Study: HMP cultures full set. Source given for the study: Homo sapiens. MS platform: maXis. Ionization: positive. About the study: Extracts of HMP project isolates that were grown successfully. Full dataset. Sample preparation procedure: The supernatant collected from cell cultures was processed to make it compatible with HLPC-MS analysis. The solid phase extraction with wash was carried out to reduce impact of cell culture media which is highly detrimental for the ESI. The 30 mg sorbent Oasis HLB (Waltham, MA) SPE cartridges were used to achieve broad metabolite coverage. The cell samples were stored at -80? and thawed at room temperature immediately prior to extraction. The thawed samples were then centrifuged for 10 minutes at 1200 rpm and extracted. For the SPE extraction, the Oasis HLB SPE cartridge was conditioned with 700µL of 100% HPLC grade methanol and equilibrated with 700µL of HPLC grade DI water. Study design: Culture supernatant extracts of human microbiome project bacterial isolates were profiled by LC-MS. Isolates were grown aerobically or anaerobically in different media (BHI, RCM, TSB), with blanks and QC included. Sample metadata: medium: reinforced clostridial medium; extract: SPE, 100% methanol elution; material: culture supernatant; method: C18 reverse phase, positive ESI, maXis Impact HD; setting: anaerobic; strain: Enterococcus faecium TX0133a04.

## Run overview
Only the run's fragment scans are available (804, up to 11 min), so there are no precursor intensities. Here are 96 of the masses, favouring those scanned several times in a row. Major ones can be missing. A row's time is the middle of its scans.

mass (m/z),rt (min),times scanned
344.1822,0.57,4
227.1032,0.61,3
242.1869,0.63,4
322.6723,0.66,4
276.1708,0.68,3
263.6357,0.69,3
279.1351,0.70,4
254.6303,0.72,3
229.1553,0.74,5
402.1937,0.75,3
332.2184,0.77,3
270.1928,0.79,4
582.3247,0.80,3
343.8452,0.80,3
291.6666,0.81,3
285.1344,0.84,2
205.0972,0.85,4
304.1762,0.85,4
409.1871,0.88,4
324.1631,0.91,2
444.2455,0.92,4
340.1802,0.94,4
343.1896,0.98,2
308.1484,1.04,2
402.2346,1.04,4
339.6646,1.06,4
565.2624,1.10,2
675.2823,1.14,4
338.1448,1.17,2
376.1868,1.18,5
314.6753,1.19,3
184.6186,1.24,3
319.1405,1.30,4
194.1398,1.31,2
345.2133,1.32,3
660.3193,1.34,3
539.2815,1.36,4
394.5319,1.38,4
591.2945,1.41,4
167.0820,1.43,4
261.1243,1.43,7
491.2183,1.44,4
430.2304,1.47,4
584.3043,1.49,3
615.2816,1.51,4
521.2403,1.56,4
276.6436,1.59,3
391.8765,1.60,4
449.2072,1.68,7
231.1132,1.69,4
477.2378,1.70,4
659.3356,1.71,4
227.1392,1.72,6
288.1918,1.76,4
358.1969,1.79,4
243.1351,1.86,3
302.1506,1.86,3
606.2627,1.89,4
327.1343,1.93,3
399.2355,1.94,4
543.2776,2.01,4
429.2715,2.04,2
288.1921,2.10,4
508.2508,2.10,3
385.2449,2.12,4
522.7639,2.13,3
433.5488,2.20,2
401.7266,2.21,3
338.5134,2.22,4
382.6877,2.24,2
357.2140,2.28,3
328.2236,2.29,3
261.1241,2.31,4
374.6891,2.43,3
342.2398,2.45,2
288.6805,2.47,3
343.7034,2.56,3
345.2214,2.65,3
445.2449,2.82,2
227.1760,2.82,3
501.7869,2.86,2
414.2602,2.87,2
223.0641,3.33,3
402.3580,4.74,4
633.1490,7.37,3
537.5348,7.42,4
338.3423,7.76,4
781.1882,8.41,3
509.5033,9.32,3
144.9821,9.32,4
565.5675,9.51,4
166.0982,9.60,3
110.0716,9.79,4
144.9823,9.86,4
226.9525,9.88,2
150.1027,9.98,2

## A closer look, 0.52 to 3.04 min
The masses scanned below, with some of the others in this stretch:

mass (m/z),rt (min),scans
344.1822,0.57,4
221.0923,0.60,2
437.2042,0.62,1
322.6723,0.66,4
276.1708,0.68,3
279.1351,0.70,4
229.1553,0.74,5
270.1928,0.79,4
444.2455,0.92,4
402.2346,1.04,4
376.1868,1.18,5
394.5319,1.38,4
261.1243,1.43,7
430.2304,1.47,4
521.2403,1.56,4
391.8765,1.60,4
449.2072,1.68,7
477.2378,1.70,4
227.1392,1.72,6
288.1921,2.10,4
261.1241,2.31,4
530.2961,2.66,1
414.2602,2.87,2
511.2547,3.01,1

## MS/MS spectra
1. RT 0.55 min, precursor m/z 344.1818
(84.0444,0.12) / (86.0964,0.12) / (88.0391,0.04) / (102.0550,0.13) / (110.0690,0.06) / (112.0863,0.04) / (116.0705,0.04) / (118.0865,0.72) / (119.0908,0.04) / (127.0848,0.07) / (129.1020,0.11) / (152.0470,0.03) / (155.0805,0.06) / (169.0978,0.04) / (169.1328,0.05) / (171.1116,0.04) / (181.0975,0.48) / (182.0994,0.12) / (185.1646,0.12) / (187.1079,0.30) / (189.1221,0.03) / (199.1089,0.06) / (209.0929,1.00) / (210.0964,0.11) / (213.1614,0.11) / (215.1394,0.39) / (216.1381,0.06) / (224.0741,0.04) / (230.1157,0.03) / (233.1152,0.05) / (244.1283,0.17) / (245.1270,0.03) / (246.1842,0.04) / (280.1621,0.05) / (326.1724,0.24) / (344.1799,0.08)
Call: Likely formula C15H25N3O6 ([M+H]+, ion C15H26N3O6+).
Possible structures for C15H25N3O6 [M+H]+ (probability): Glu-Pro-Val, CC(C)C(NC(=O)C1CCCN1C(=O)C(N)CCC(=O)O)C(=O)O, p=0.55 | Glu-Val-Pro, CC(C)C(NC(=O)C(N)CCC(=O)O)C(=O)N1CCCC1C(=O)O, p=0.04 | none of these, p=0.41

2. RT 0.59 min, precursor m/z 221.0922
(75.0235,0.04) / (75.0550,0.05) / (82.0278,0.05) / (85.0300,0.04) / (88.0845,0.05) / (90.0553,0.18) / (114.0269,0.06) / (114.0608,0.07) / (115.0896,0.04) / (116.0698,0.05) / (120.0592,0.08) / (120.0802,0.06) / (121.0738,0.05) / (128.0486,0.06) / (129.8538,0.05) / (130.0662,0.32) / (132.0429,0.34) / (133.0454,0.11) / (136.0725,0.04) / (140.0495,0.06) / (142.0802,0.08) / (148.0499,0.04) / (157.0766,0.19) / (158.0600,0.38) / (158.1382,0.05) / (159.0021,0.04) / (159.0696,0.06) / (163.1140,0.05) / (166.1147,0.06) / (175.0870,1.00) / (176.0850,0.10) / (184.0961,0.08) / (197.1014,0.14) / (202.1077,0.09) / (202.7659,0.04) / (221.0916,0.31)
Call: Fragment formulas: 175.0870 C10H11N2O+, 158.0600 C10H8NO+. Likely formula C11H12N2O3 ([M+H]+, ion C11H13N2O3+).
Possible structures for C11H12N2O3 [M+H]+ (probability): Oxindolylalanine, NC(CC1C(=O)Nc2ccccc21)C(=O)O, p=0.52 | 2-(3-amino-2-oxo-3,4-dihydro-1H-quinolin-4-yl)acetic acid, NC1C(=O)Nc2ccccc2C1CC(=O)O, p=0.04 | none of these, p=0.44

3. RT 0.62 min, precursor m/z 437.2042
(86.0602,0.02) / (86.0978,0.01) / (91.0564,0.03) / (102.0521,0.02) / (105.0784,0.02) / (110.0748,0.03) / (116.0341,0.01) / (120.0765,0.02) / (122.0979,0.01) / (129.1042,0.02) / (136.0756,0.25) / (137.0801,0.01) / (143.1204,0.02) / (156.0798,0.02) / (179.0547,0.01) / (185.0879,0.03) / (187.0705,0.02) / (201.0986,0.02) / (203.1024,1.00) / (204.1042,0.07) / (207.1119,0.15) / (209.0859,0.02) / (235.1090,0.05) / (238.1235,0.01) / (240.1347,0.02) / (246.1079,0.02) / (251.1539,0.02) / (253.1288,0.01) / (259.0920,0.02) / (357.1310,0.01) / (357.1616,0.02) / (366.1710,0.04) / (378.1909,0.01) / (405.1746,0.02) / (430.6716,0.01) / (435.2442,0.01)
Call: Likely formula C20H28N4O7 ([M+H]+, ion C20H29N4O7+). Class: Polypeptides.
Possible structures for C20H28N4O7 [M+H]+ (probability): CC(N)C(=O)NC(Cc1ccc(O)cc1)C(=O)N1CCCC1C(=O)NC(CO)C(=O)O (in silico), p=0.21 | none of these, p=0.79

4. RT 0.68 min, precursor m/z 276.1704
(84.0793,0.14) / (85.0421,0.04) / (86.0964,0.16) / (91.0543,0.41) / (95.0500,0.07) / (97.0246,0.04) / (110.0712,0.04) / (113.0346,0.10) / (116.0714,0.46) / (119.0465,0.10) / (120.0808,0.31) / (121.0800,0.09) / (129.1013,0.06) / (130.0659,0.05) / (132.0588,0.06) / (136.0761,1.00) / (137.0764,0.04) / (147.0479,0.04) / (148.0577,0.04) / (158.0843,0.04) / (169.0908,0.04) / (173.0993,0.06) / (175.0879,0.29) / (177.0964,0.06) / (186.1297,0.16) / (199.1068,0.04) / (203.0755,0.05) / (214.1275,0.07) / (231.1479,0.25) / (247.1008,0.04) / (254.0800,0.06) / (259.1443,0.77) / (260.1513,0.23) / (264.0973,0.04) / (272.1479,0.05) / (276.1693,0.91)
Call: The ion is C15H22N3O2+. Class: Carboxylic acids and derivatives.
Possible structures for C15H21N3O2 [M+H]+ (probability): 3-(4-aminobutyl)-6-benzylpiperazine-2,5-dione, NCCCCC1NC(=O)C(Cc2ccccc2)NC1=O, p=0.22 | CC(C)C1(C)N=C(C(N)Cc2ccc(O)cc2)NC1=O, p=0.06 | none of these, p=0.72

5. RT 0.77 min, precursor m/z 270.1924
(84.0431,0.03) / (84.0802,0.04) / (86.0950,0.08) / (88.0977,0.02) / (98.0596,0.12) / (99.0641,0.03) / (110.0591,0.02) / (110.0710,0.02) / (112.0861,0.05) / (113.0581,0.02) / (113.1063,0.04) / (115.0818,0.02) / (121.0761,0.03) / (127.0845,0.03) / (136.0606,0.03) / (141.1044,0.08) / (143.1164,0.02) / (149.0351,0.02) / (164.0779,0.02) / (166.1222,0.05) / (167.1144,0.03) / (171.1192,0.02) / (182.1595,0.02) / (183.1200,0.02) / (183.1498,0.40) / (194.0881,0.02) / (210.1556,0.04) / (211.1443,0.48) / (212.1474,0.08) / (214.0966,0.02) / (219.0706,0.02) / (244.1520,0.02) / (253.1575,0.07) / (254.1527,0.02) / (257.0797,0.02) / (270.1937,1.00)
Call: Likely formula C12H23N5O2 ([M+H]+, ion C12H24N5O2+). Class: Carboxylic acids and derivatives.
Possible structures for C12H23N5O2 [M+H]+ (probability): cyclo(L-Leu-Arg), CC(C)CC1NC(=O)C(CCCNC(=N)N)NC1=O, p=0.49 | CCC(C)C1NC(=O)C(CCCNC(=N)N)NC1=O (in silico), p=0.08 | none of these, p=0.43

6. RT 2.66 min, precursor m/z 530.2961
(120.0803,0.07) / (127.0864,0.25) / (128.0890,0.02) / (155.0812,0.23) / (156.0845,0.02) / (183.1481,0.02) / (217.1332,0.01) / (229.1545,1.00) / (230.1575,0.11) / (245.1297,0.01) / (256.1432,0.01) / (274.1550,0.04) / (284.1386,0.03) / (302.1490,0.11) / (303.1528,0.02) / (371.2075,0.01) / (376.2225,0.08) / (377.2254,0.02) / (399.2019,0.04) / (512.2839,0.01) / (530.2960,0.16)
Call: Likely formula C27H39N5O6 ([M+H]+, ion C27H40N5O6+). Class: Polypeptides.
Possible structures for C27H39N5O6 [M+H]+ (probability): CCC(C)C(NC(=O)C1CCCN1C(=O)C(Cc1ccccc1)NC(=O)C1CCCN1C(=O)CN)C(=O)O, p=0.49 | CC(C)CC(NC(=O)C1CCCN1C(=O)C(Cc1ccccc1)NC(=O)C1CCCN1C(=O)CN)C(=O)O, p=0.21 | none of these, p=0.30

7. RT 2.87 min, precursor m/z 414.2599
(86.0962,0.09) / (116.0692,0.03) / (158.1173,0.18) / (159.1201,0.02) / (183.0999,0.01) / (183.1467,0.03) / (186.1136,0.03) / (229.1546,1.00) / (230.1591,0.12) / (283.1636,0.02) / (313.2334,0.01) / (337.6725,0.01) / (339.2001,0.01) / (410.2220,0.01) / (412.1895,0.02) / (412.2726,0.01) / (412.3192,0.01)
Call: Assigned ions: 229.1546 C11H21N2O3+, 158.1173 C8H16NO2+, 86.0962 C5H12N+. Likely formula C20H35N3O6 ([M+H]+, ion C20H36N3O6+).

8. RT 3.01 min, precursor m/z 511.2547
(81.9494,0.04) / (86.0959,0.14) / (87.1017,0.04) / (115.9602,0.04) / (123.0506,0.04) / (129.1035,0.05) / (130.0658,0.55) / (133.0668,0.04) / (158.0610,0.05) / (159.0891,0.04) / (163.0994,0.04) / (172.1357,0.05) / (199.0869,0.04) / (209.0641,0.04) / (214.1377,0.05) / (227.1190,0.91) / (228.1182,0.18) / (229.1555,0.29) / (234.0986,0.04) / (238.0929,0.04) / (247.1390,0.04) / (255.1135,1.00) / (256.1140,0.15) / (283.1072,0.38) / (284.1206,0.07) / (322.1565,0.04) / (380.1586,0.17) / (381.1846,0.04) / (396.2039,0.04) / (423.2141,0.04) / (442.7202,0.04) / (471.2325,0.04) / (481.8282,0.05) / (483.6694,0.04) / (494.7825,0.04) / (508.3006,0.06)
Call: Likely formula C27H34N4O6 ([M+H]+, ion C27H35N4O6+).

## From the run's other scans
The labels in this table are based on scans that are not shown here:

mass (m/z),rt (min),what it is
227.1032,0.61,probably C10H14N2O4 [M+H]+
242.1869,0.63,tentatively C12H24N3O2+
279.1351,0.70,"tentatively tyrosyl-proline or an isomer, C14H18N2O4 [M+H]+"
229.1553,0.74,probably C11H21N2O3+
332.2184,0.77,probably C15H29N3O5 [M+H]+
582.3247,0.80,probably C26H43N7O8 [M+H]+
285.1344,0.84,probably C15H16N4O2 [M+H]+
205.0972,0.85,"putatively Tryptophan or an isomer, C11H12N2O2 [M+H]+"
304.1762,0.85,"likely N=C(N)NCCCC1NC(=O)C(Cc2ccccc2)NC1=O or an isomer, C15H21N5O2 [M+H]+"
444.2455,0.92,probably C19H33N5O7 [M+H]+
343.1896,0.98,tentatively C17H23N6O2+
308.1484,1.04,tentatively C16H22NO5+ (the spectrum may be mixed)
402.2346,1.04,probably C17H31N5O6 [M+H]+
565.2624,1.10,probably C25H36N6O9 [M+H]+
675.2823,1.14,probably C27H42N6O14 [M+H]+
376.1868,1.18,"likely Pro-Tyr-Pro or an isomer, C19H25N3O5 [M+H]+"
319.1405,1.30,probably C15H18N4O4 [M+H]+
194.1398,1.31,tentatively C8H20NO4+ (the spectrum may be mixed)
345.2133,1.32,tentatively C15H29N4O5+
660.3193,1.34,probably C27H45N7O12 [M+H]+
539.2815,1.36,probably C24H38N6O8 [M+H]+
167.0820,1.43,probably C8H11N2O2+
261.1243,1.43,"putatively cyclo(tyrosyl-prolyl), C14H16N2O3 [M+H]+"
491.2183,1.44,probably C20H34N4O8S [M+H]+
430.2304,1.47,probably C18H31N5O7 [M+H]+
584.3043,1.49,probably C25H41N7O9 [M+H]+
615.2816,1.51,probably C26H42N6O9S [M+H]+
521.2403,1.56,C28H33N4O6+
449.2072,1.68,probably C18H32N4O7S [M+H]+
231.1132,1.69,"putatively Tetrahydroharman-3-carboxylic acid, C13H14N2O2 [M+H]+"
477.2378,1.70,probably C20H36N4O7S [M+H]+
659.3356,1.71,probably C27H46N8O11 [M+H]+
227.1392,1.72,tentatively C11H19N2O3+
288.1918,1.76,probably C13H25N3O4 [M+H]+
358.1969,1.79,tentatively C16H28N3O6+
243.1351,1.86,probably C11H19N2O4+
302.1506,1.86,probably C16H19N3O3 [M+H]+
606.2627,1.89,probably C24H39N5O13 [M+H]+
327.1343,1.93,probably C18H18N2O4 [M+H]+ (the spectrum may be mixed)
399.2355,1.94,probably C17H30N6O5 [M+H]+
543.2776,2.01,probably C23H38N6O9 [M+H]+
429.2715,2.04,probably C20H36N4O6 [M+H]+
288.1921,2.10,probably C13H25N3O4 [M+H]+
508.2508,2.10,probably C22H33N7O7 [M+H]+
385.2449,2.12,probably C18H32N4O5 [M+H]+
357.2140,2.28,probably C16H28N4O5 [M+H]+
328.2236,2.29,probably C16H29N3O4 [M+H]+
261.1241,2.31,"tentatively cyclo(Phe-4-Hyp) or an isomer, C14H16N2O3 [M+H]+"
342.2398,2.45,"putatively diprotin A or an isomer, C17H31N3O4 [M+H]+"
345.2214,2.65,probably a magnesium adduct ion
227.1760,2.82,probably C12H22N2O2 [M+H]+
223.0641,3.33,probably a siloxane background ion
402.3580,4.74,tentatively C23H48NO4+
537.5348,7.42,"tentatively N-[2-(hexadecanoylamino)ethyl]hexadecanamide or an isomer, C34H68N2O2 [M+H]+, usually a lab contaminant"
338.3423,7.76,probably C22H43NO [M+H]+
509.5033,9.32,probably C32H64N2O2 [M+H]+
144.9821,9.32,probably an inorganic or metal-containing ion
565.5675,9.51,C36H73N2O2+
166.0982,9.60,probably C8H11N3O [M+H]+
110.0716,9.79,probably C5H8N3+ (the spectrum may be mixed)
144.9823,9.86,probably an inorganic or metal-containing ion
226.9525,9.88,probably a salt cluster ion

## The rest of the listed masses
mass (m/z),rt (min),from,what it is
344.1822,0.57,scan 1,probably C15H25N3O6 [M+H]+
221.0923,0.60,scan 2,probably C11H12N2O3 [M+H]+
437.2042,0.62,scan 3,probably C20H28N4O7 [M+H]+
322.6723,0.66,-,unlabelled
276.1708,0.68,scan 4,C15H22N3O2+
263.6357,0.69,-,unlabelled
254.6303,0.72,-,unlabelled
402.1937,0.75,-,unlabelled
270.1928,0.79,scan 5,probably C12H23N5O2 [M+H]+
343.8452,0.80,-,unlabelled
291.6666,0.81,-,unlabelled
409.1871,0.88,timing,probably [2M+H]+ of the molecule that gives 205.0972 (putatively Tryptophan or an isomer)
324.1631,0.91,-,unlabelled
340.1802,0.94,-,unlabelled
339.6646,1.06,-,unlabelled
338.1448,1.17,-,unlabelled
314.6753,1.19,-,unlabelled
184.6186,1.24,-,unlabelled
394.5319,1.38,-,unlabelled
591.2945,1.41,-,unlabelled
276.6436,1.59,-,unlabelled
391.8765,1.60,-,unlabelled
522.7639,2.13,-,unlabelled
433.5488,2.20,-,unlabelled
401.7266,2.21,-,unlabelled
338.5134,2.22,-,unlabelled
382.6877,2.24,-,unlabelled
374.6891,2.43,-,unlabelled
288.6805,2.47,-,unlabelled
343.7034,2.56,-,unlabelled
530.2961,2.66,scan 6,probably C27H39N5O6 [M+H]+
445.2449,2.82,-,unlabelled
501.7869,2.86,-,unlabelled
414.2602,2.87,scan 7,probably C20H35N3O6 [M+H]+
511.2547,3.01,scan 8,probably C27H34N4O6 [M+H]+
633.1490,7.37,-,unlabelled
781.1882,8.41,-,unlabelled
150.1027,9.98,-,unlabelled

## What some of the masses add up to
- At 0.85 min, 2 masses probably come from one molecule, putatively Tryptophan or an isomer (C11H12N2O2): 205.0972 [M+H]+ and 409.1871 [2M+H]+.